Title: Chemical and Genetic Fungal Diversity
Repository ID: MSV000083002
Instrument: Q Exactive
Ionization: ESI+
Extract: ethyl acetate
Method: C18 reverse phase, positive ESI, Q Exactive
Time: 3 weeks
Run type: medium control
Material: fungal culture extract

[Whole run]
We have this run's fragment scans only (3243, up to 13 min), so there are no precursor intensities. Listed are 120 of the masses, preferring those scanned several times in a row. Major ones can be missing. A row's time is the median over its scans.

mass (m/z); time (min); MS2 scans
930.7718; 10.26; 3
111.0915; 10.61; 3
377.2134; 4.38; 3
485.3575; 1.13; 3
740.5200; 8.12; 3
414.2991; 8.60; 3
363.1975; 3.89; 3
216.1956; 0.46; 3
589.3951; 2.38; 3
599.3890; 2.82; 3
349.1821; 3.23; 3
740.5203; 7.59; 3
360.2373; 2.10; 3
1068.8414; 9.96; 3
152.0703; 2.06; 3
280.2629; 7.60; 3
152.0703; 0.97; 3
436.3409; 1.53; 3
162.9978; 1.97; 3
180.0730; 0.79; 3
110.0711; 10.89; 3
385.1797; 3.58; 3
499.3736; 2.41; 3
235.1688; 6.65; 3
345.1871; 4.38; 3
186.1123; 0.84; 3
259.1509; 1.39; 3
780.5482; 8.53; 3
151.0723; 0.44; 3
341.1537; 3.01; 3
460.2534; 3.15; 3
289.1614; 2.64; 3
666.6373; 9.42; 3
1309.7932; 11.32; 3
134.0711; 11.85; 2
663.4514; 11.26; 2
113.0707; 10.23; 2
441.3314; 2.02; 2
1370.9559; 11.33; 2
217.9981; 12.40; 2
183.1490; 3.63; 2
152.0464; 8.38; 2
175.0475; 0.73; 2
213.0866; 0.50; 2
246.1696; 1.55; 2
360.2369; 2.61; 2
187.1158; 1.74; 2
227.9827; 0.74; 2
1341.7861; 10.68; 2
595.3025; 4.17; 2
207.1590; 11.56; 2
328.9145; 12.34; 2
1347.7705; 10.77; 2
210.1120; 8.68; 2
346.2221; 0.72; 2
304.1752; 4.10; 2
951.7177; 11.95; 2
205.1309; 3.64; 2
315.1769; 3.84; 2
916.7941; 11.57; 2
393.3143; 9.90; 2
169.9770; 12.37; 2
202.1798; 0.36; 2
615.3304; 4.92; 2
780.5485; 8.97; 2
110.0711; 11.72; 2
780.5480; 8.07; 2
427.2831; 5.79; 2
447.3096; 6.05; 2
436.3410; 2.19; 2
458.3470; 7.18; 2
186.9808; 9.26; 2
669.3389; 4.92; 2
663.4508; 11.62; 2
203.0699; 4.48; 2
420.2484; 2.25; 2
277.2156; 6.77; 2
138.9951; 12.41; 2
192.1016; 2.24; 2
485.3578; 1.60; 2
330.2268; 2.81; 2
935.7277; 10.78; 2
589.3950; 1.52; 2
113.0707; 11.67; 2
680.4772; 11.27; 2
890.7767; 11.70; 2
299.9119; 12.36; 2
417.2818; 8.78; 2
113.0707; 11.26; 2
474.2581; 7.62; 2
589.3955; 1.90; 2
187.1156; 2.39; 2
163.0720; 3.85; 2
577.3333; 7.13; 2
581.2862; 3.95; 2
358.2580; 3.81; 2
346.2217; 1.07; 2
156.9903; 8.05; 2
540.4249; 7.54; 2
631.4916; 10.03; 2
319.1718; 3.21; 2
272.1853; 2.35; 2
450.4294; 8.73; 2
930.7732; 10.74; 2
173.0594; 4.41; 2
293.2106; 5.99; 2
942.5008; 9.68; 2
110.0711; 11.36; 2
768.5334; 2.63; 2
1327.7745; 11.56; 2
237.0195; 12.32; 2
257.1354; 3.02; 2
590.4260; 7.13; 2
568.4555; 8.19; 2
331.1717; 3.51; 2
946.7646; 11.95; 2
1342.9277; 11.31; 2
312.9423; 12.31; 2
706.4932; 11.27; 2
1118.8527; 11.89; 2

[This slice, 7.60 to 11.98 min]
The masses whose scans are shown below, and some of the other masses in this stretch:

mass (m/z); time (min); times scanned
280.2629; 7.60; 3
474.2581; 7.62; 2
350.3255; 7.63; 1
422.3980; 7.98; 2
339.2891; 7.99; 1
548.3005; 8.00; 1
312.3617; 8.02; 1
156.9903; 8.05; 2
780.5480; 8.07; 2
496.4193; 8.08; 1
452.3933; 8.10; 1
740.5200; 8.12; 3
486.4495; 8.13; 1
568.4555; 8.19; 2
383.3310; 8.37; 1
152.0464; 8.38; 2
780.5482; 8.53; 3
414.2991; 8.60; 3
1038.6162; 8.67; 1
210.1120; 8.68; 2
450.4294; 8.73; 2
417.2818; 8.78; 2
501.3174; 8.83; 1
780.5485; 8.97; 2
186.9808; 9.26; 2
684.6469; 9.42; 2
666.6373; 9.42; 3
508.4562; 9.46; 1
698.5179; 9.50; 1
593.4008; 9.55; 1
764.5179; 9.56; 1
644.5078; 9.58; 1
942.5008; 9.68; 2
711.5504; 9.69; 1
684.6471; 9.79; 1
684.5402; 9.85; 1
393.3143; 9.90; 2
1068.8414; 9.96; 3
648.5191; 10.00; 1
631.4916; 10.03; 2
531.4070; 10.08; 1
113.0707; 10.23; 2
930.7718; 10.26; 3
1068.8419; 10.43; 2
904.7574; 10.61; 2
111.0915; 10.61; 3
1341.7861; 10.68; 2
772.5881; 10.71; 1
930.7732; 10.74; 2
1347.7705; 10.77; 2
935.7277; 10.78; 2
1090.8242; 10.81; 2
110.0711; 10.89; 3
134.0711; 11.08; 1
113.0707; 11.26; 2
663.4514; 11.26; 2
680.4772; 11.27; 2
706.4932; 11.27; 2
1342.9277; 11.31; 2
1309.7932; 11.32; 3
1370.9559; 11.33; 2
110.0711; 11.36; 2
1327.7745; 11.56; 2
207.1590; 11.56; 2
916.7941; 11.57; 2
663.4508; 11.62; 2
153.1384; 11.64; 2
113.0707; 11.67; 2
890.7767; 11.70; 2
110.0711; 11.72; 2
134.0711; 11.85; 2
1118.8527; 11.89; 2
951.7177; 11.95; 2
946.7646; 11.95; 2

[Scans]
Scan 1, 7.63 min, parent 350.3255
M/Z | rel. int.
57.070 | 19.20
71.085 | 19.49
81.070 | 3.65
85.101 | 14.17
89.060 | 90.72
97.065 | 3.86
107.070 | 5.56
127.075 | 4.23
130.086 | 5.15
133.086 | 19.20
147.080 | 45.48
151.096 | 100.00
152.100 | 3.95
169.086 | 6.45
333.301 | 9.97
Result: [M+NH4]+ of C19H40O4; a weak lead is 2-[2-(2-tridecoxyethoxy)ethoxy]ethanol, CCCCCCCCCCCCCOCCOCCOCCO or something close to it. Confidence 0.56.
Assigned peaks:
57.070 = C4H9+
71.085 = C5H11+
85.101 = C6H13+
107.070 = C4H11O3+
127.075 = C7H11O2+
151.096 = C6H15O4+

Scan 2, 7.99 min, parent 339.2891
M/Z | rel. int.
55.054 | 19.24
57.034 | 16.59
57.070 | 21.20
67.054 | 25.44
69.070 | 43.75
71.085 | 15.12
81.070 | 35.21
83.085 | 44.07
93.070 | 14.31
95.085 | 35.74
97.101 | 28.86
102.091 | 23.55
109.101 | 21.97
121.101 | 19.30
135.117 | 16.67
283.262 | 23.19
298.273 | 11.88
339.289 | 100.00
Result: Fragments with one fitting formula: 135.117 C10H15+, 121.101 C9H13+, 109.101 C8H13+, 102.091 C5H12NO+, 97.101 C7H13+, 95.085 C7H11+, 93.070 C7H9+, 83.085 C6H11+, 81.070 C6H9+, 71.085 C5H11+, 69.070 C5H9+, 67.054 C5H7+, 57.070 C4H9+, 57.034 C3H5O+, 55.054 C4H7+. No formula scored well. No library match.

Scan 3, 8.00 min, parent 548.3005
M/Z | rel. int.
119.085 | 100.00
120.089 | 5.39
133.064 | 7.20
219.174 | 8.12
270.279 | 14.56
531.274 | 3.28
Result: Fragments with one fitting formula: 119.085 C9H11+. Ranked ion formulas (unconfirmed): C33H42NO6+, score 0.46. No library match.

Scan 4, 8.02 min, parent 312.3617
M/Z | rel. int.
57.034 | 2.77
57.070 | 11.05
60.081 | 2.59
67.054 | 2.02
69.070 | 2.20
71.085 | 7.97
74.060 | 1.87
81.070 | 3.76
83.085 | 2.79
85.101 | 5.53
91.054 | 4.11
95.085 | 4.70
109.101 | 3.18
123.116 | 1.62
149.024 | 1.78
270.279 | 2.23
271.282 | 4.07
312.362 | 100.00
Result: Best ion formula, uncertain: C21H46N+. Confidence 0.76.
Assigned peaks:
57.070 = C4H9+
60.081 = C3H10N+
69.070 = C5H9+
71.085 = C5H11+
83.085 = C6H11+
85.101 = C6H13+
312.362 = C21H46N+ precursor

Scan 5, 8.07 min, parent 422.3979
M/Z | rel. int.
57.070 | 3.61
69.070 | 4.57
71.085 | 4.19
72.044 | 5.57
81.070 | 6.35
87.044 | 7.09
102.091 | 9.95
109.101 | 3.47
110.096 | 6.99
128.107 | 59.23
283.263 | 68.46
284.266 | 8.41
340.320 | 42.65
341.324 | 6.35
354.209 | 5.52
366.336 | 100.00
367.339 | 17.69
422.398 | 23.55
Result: Best ion formula, uncertain: C27H52NO2+. Confidence 0.51.
Assigned peaks:
69.070 = C5H9+
71.085 = C5H11+
72.044 = C3H6NO+
81.070 = C6H9+
87.044 = C4H7O2+
102.091 = C5H12NO+
110.096 = C7H12N+
128.107 = C7H14NO+
283.263 = C18H35O2+
340.320 = C21H42NO2+ (loss of C6H10)
366.336 = C23H44NO2+ (loss of C4H8)
422.398 = C27H52NO2+ precursor

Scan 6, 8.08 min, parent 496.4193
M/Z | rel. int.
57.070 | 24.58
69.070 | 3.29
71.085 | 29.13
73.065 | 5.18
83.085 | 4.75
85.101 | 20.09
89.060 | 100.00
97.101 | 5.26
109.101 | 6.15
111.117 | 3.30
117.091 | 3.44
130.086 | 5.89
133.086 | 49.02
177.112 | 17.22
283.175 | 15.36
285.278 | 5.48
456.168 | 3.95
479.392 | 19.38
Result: [M+NH4]+ of C26H54O7; a weak lead is 3,6,9,12,15,18-Hexaoxadotriacontan-1-ol, CCCCCCCCCCCCCCOCCOCCOCCOCCOCCOCCO or something close to it. Confidence 0.57. Likely class: Organooxygen compounds.
Assigned peaks:
57.070 = C4H9+
71.085 = C5H11+
73.065 = C4H9O+
83.085 = C6H11+
85.101 = C6H13+
97.101 = C7H13+
109.101 = C8H13+
283.175 = C12H27O7+
479.392 = C26H55O7+ (loss of NH3)

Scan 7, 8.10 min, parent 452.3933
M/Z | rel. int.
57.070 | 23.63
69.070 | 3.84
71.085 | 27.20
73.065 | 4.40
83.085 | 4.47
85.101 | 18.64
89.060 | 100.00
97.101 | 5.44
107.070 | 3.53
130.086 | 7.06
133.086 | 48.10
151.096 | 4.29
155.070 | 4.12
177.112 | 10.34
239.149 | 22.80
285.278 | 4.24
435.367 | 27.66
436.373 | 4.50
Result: [M+NH4]+ of C24H50O6; a weak lead is CCCCCCCCCCCCCCOCCOCCOCCOCCOCCO or something close to it. Confidence 0.55. Likely class: Organooxygen compounds.
Assigned peaks:
57.070 = C4H9+
71.085 = C5H11+
73.065 = C4H9O+
83.085 = C6H11+
85.101 = C6H13+
97.101 = C7H13+
151.096 = C6H15O4+
155.070 = C8H11O3+
239.149 = C10H23O6+
435.367 = C24H51O6+ (loss of NH3)

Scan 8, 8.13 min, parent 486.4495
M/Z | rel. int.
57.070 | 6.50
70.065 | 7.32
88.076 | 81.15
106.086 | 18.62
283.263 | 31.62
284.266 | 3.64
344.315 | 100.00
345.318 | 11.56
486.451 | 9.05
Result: Best ion formula, uncertain: C29H60NO4+. Confidence 0.51.
Assigned peaks:
57.070 = C4H9+
70.065 = C4H8N+
88.076 = C4H10NO+
106.086 = C4H12NO2+
283.263 = C18H35O2+
344.315 = C20H42NO3+
486.451 = C29H60NO4+ precursor

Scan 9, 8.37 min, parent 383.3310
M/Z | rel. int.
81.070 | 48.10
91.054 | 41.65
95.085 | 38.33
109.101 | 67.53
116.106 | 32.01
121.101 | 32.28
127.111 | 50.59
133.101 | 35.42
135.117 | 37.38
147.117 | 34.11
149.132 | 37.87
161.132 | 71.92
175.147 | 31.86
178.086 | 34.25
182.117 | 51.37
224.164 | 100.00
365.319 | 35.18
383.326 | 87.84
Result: Fragments with one fitting formula: 161.132 C12H17+, 149.132 C11H17+, 147.117 C11H15+, 135.117 C10H15+, 133.101 C10H13+, 127.111 C8H15O+, 121.101 C9H13+, 116.106 C6H14NO+, 109.101 C8H13+, 95.085 C7H11+, 91.054 C7H7+, 81.070 C6H9+. Commonly read as 91.054 (benzyl or tropylium), though other structures fit. No formula scored well. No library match.

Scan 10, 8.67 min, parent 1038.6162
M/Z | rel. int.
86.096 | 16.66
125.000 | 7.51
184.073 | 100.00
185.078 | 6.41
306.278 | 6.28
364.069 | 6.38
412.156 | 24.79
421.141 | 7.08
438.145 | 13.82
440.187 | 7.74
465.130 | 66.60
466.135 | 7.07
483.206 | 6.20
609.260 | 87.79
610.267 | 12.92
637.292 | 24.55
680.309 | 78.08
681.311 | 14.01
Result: Fragments with one fitting formula: 86.096 C5H12N+. No formula scored well. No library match.

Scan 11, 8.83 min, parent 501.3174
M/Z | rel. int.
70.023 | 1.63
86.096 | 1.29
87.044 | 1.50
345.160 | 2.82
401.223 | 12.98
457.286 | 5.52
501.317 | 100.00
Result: Ion formula C28H46NaO6+; adduct and structure open. Another ion of the same compound would help confirm this.

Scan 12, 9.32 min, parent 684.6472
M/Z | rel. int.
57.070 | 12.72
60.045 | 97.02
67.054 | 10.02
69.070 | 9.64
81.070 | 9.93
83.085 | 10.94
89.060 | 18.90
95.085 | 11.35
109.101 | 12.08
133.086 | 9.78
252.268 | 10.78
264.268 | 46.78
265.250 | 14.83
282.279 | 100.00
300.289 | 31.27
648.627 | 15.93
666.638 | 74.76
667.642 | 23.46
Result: Ion formula C42H86NO5+; adduct and structure open. Confidence 1.00. Likely class: Sphingolipids.
Assigned peaks:
57.070 = C4H9+
60.045 = C2H6NO+
67.054 = C5H7+
69.070 = C5H9+
81.070 = C6H9+
83.085 = C6H11+
95.085 = C7H11+
109.101 = C8H13+
252.268 = C17H34N+
264.268 = C18H34N+
282.279 = C18H36NO+
300.289 = C18H38NO2+
648.627 = C42H82NO3+ (loss of 2 H2O)
666.638 = C42H84NO4+ (loss of H2O)

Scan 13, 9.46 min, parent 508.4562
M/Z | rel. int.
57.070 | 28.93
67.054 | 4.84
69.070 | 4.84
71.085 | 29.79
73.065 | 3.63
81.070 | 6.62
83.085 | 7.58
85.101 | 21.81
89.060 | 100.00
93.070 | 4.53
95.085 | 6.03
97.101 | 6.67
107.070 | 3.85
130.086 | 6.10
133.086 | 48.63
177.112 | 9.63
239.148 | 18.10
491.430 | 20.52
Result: C28H62NO6+; most likely C28H58O6 as [M+NH4]+. No structure assigned. Confidence 0.91. Likely class: Organooxygen compounds.
Assigned peaks:
57.070 = C4H9+
67.054 = C5H7+
69.070 = C5H9+
71.085 = C5H11+
81.070 = C6H9+
83.085 = C6H11+
85.101 = C6H13+
93.070 = C7H9+
95.085 = C7H11+
97.101 = C7H13+
239.148 = C10H23O6+
491.430 = C28H59O6+ (loss of NH3)
Candidates for C28H58O6 [M+NH4]+, with the chance of each:
0.49 2-[2-[2-[2-(2-octadecoxyethoxy)ethoxy]ethoxy]ethoxy]ethanol, CCCCCCCCCCCCCCCCCCOCCOCCOCCOCCOCCO
0.51 none of these

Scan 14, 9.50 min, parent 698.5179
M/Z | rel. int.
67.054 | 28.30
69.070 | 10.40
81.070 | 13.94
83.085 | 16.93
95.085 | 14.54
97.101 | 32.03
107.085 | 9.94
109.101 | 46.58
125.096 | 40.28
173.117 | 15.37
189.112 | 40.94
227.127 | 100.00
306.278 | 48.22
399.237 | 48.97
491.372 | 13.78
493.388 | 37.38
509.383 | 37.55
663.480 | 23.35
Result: Ion formula C39H72NO9+; adduct and structure open. Confidence 0.98. Likely class: Glycerolipids.
Assigned peaks:
67.054 = C5H7+
69.070 = C5H9+
81.070 = C6H9+
83.085 = C6H11+
95.085 = C7H11+
97.101 = C7H13+
107.085 = C8H11+
109.101 = C8H13+
125.096 = C8H13O+
173.117 = C9H17O3+
189.112 = C9H17O4+
227.127 = C12H19O4+
306.278 = C20H36NO+
399.237 = C21H35O7+
491.372 = C30H51O5+
493.388 = C30H53O5+
509.383 = C30H53O6+
663.480 = C39H67O8+ (loss of H2O + NH3)

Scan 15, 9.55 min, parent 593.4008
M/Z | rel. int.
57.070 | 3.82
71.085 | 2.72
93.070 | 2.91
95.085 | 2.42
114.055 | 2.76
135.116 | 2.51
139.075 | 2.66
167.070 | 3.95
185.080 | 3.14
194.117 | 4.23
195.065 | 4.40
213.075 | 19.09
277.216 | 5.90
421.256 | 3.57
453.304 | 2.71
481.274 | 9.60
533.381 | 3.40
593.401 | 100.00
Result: C32H58NaO8+; most likely C32H58O8 as [M+Na]+. No structure assigned. Confidence 0.91.
Assigned peaks:
57.070 = C4H9+
71.085 = C5H11+
93.070 = C7H9+
95.085 = C7H11+
135.116 = C10H15+
139.075 = C8H11O2+
167.070 = C9H11O3+
185.080 = C9H13O4+
195.065 = C10H11O4+
213.075 = C10H13O5+
277.216 = C18H29O2+
421.256 = C22H38NaO6+
533.381 = C30H54NaO6+ (loss of C2H4O2)
593.401 = C32H58NaO8+ precursor
Candidates for C32H58O8 [M+Na]+, with the chance of each:
0.27 tris(2-ethylhexyl) 2-acetyloxypropane-1,2,3-tricarboxylate, CCCCC(CC)COC(=O)CC(CC(=O)OCC(CC)CCCC)(OC(C)=O)C(=O)OCC(CC)CCCC
0.10 CC(=O)OC(CC(=O)OCCCCCC(C)C)(CC(=O)OCCCCCC(C)C)C(=O)OCCCCCC(C)C
0.63 none of these

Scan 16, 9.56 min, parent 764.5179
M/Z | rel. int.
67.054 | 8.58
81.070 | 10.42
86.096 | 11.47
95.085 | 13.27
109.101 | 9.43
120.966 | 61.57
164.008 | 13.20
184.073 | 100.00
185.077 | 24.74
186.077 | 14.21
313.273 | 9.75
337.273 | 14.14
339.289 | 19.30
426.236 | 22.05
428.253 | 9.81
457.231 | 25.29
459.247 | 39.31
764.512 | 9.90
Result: Ion formula C41H76NNaO8P+; adduct and structure open. Confidence 0.97. Likely class: Glycerophospholipids. Another ion of the same compound would help confirm this.
Assigned peaks:
67.054 = C5H7+
81.070 = C6H9+
86.096 = C5H12N+
95.085 = C7H11+
109.101 = C8H13+
164.008 = C2H8NNaO4P+
313.273 = C19H37O3+
337.273 = C21H37O3+
339.289 = C21H39O3+
426.236 = C20H38NNaO5P+
428.253 = C20H40NNaO5P+
457.231 = C21H39NaO7P+
459.247 = C21H41NaO7P+
764.512 = C41H76NNaO8P+ precursor

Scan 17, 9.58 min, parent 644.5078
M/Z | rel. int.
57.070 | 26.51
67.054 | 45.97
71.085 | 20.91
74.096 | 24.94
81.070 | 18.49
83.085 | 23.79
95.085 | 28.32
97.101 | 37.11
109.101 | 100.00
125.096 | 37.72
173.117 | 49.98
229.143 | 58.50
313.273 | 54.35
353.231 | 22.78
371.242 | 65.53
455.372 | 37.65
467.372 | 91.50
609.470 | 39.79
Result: Ion formula C36H70NO8+; adduct and structure open. Confidence 0.99.
Assigned peaks:
57.070 = C4H9+
67.054 = C5H7+
71.085 = C5H11+
81.070 = C6H9+
83.085 = C6H11+
95.085 = C7H11+
97.101 = C7H13+
109.101 = C8H13+
125.096 = C8H13O+
173.117 = C9H17O3+
229.143 = C12H21O4+
313.273 = C19H37O3+
353.231 = C20H33O5+
371.242 = C20H35O6+
455.372 = C27H51O5+
467.372 = C28H51O5+
609.470 = C36H65O7+ (loss of H2O + NH3)

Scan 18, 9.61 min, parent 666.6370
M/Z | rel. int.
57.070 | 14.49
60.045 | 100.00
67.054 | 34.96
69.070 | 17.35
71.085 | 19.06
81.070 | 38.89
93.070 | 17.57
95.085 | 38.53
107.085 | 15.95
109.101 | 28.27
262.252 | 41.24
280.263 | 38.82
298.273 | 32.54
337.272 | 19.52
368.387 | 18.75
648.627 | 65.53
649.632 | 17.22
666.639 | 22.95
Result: Ion formula C42H84NO4+; adduct and structure open. Confidence 1.00.
Assigned peaks:
57.070 = C4H9+
60.045 = C2H6NO+
67.054 = C5H7+
69.070 = C5H9+
71.085 = C5H11+
81.070 = C6H9+
93.070 = C7H9+
95.085 = C7H11+
107.085 = C8H11+
109.101 = C8H13+
262.252 = C18H32N+
280.263 = C18H34NO+
298.273 = C18H36NO2+
337.272 = C21H37O3+
368.387 = C24H50NO+
648.627 = C42H82NO3+ (loss of H2O)
666.639 = C42H84NO4+ precursor

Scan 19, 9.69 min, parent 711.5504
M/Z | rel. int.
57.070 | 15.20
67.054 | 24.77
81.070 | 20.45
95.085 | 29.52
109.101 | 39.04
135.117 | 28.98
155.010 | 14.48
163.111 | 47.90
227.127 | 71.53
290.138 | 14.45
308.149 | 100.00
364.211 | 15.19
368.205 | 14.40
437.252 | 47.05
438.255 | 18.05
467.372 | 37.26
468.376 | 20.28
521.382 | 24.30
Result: C40H75N2O8+; most likely C40H71NO8 as [M+NH4]+. No structure assigned. Confidence 0.94.
Assigned peaks:
57.070 = C4H9+
67.054 = C5H7+
81.070 = C6H9+
95.085 = C7H11+
109.101 = C8H13+
135.117 = C10H15+
163.111 = C11H15O+
227.127 = C12H19O4+
290.138 = C16H20NO4+
308.149 = C16H22NO5+
364.211 = C20H30NO5+
368.205 = C19H30NO6+
467.372 = C28H51O5+
521.382 = C31H53O6+

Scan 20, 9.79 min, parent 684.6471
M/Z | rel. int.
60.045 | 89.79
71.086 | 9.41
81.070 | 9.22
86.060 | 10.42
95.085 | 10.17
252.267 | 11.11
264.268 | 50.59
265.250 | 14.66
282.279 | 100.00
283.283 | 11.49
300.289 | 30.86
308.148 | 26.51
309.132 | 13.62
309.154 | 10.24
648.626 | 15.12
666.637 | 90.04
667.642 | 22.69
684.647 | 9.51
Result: C42H86NO5+; most likely C42H85NO5 as [M+H]+. No structure assigned. Confidence 0.98. Likely class: Sphingolipids.
Assigned peaks:
60.045 = C2H6NO+
71.086 = C5H11+
81.070 = C6H9+
86.060 = C4H8NO+
95.085 = C7H11+
252.267 = C17H34N+
264.268 = C18H34N+
282.279 = C18H36NO+
300.289 = C18H38NO2+
648.626 = C42H82NO3+ (loss of 2 H2O)
666.637 = C42H84NO4+ (loss of H2O)
684.647 = C42H86NO5+ precursor

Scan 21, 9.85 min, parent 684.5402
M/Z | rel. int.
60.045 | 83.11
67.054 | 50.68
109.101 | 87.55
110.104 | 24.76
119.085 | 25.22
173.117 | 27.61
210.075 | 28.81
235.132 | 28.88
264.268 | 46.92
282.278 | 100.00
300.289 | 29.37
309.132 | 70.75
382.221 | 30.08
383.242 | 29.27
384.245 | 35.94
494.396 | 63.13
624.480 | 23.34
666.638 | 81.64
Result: Fragments are those of a hexosylceramide. Mass fits HexCer 18:1;O2/15:1, C39H73NO8, as [M+H]+.
Assigned peaks:
60.045 = C2H6NO+
67.054 = C5H7+
109.101 = C8H13+
119.085 = C9H11+
173.117 = C9H17O3+
210.075 = C10H12NO4+
235.132 = C14H19O3+
264.268 = C18H34N+
282.278 = C18H36NO+
300.289 = C18H38NO2+
309.132 = C16H21O6+
383.242 = C21H35O6+
494.396 = C30H54O5+•
624.480 = C36H66NO7+ (loss of C3H8O)

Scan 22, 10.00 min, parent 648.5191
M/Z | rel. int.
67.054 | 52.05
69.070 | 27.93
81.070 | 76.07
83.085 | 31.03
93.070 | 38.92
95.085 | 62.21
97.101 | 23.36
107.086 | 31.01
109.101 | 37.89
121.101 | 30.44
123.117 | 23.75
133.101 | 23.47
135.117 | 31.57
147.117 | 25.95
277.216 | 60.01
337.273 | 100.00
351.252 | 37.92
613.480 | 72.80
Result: Ion formula C39H70NO6+; adduct and structure open. Confidence 0.96.
Assigned peaks:
67.054 = C5H7+
69.070 = C5H9+
81.070 = C6H9+
83.085 = C6H11+
93.070 = C7H9+
95.085 = C7H11+
97.101 = C7H13+
107.086 = C8H11+
109.101 = C8H13+
121.101 = C9H13+
123.117 = C9H15+
133.101 = C10H13+
135.117 = C10H15+
147.117 = C11H15+
277.216 = C18H29O2+
337.273 = C21H37O3+
351.252 = C21H35O4+
613.480 = C39H65O5+ (loss of H2O + NH3)

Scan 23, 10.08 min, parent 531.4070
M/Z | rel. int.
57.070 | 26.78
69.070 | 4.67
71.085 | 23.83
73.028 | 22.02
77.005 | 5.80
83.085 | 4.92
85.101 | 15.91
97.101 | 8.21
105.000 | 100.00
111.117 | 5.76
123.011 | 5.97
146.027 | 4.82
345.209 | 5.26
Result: C30H58O5S, [M+H]+: CCCCCCCCCCCCOC(=O)CCSCCC(=O)OCCCCCCC(O)CCCCC or an isomer (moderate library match). The spectrum does not place double bonds or branches. (Organic acids and derivatives > Carboxylic acids and derivatives).
Assigned peaks:
71.085 = C5H11+
73.028 = C3H5O2+
77.005 = C2H5OS+
83.085 = C6H11+
85.101 = C6H13+
97.101 = C7H13+
105.000 = C3H5O2S+
111.117 = C8H15+
123.011 = C3H7O3S+
345.209 = C18H33O4S+

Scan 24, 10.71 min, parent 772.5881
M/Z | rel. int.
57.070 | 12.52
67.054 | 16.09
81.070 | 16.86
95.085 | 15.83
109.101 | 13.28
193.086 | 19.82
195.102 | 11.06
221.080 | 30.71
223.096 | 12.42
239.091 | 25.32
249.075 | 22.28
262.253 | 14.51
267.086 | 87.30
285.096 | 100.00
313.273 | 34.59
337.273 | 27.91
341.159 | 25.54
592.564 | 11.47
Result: monogalactosyldiacylglycerol; MGDG 16:0_18:2; C43H78O10; [M+NH4]+. Double-bond positions are not determined.
Assigned peaks:
57.070 = C4H9+
67.054 = C5H7+
81.070 = C6H9+
95.085 = C7H11+
109.101 = C8H13+
193.086 = C11H13O3+
195.102 = C11H15O3+
221.080 = C12H13O4+
223.096 = C12H15O4+
239.091 = C12H15O5+
249.075 = C13H13O5+
262.253 = C18H32N+
267.086 = C13H15O6+
285.096 = C13H17O7+
313.273 = C19H37O3+
337.273 = C21H37O3+
341.159 = C17H25O7+
592.564 = C38H74NO3+

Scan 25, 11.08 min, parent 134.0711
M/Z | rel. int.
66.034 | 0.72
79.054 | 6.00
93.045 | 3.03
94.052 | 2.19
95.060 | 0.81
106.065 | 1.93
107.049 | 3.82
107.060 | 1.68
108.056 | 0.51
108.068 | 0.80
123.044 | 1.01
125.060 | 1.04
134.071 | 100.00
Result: Ion formula C7H8N3+; adduct and structure open. Confidence 1.00.
Assigned peaks:
66.034 = C4H4N+ (loss of C3H4N2)
79.054 = C6H7+ (loss of CHN3)
93.045 = C5H5N2+ (loss of C2H3N)
94.052 = C5H6N2+•
95.060 = C5H7N2+ (loss of C2HN)
107.060 = C6H7N2+ (loss of HCN)
108.056 = C5H6N3+ (loss of C2H2)
108.068 = C6H8N2+•
134.071 = C7H8N3+ precursor

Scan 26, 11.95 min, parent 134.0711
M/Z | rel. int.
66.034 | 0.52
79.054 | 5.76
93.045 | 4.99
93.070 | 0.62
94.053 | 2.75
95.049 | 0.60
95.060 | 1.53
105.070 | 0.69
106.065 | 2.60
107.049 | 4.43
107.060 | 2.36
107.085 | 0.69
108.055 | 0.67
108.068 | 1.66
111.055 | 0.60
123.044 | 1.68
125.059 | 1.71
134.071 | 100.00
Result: Ion formula C7H8N3+; adduct and structure open. Confidence 1.00.
Assigned peaks:
66.034 = C4H4N+ (loss of C3H4N2)
79.054 = C6H7+ (loss of CHN3)
93.045 = C5H5N2+ (loss of C2H3N)
94.053 = C5H6N2+•
95.060 = C5H7N2+ (loss of C2HN)
107.060 = C6H7N2+ (loss of HCN)
108.068 = C6H8N2+•
134.071 = C7H8N3+ precursor

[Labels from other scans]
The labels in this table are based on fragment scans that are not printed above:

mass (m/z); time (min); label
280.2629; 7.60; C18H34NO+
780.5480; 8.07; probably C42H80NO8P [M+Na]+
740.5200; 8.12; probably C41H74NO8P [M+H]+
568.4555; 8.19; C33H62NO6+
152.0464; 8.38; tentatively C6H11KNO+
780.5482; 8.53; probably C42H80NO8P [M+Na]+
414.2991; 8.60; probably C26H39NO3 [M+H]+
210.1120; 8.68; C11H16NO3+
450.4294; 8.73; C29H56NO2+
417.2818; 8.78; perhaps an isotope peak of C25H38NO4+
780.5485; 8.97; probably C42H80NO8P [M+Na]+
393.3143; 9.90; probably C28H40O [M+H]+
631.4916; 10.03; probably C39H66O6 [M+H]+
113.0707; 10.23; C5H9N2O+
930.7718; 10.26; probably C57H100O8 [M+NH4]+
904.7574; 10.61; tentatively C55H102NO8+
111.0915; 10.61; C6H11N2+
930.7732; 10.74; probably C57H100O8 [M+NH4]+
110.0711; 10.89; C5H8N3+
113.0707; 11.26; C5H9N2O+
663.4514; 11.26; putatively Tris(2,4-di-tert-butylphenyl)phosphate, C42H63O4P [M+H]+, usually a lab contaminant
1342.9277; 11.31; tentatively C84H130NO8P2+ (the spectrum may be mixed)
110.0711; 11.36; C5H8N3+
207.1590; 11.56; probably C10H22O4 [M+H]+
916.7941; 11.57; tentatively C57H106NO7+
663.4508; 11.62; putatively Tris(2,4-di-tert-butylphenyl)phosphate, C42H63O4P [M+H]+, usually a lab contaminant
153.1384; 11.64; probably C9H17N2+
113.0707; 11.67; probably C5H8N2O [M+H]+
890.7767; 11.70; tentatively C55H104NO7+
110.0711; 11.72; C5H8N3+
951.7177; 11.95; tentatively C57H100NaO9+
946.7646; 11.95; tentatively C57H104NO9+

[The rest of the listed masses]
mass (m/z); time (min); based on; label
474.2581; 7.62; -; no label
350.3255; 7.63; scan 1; tentatively 2-[2-(2-tridecoxyethoxy)ethoxy]ethanol or an isomer, C19H40O4 [M+NH4]+, usually a lab contaminant
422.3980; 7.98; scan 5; tentatively C27H52NO2+
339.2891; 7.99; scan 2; no label
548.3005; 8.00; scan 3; no label
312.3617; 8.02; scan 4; tentatively C21H46N+
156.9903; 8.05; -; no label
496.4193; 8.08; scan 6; tentatively 3,6,9,12,15,18-Hexaoxadotriacontan-1-ol or an isomer, C26H54O7 [M+NH4]+, usually a lab contaminant
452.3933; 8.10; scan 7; tentatively CCCCCCCCCCCCCCOCCOCCOCCOCCOCCO or an isomer, C24H50O6 [M+NH4]+, usually a lab contaminant
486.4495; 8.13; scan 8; tentatively C29H60NO4+
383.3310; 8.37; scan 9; no label
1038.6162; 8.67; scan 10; no label
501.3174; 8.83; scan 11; probably C28H46NaO6+
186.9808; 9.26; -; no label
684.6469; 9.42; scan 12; C42H86NO5+
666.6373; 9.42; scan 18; C42H84NO4+
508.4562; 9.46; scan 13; probably C28H58O6 [M+NH4]+
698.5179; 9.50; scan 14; C39H72NO9+
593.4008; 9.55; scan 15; probably C32H58O8 [M+Na]+
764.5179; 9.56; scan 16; probably C41H76NNaO8P+
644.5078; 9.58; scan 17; C36H70NO8+
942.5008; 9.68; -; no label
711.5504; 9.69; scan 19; probably C40H71NO8 [M+NH4]+
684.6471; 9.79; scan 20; probably C42H85NO5 [M+H]+
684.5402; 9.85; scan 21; HexCer 18:1;O2/15:1, C39H73NO8 [M+H]+
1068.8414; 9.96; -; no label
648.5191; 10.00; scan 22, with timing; probably [M+NH4]+ of the molecule that gives 631.4916 (C39H66O6)
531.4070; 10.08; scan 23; tentatively CCCCCCCCCCCCOC(=O)CCSCCC(=O)OCCCCCCC(O)CCCCC or an isomer, C30H58O5S [M+H]+, usually a lab contaminant
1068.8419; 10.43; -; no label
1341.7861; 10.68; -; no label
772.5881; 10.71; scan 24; MGDG 16:0_18:2, C43H78O10 [M+NH4]+
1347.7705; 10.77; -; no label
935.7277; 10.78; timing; probably [M+Na]+ of the molecule that gives 930.7732 (C57H100O8)
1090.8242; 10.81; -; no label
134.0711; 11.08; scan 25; C7H8N3+
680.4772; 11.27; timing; probably [M+NH4]+ of the molecule that gives 663.4514 (putatively Tris(2,4-di-tert-butylphenyl)phosphate), usually a lab contaminant
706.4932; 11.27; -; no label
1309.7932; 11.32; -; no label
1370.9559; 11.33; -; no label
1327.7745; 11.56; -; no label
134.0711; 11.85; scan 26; C7H8N3+
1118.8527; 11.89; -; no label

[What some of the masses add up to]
- At 10.03 min, 2 masses probably come from one molecule, C39H66O6: 631.4916 [M+H]+ and 648.5191 [M+NH4]+.
- At 10.74 min, 2 masses probably come from one molecule, C57H100O8: 930.7732 [M+NH4]+ and 935.7277 [M+Na]+.
- At 11.26 min, 2 masses probably come from one molecule, putatively Tris(2,4-di-tert-butylphenyl)phosphate (C42H63O4P), usually a lab contaminant: 663.4514 [M+H]+ and 680.4772 [M+NH4]+.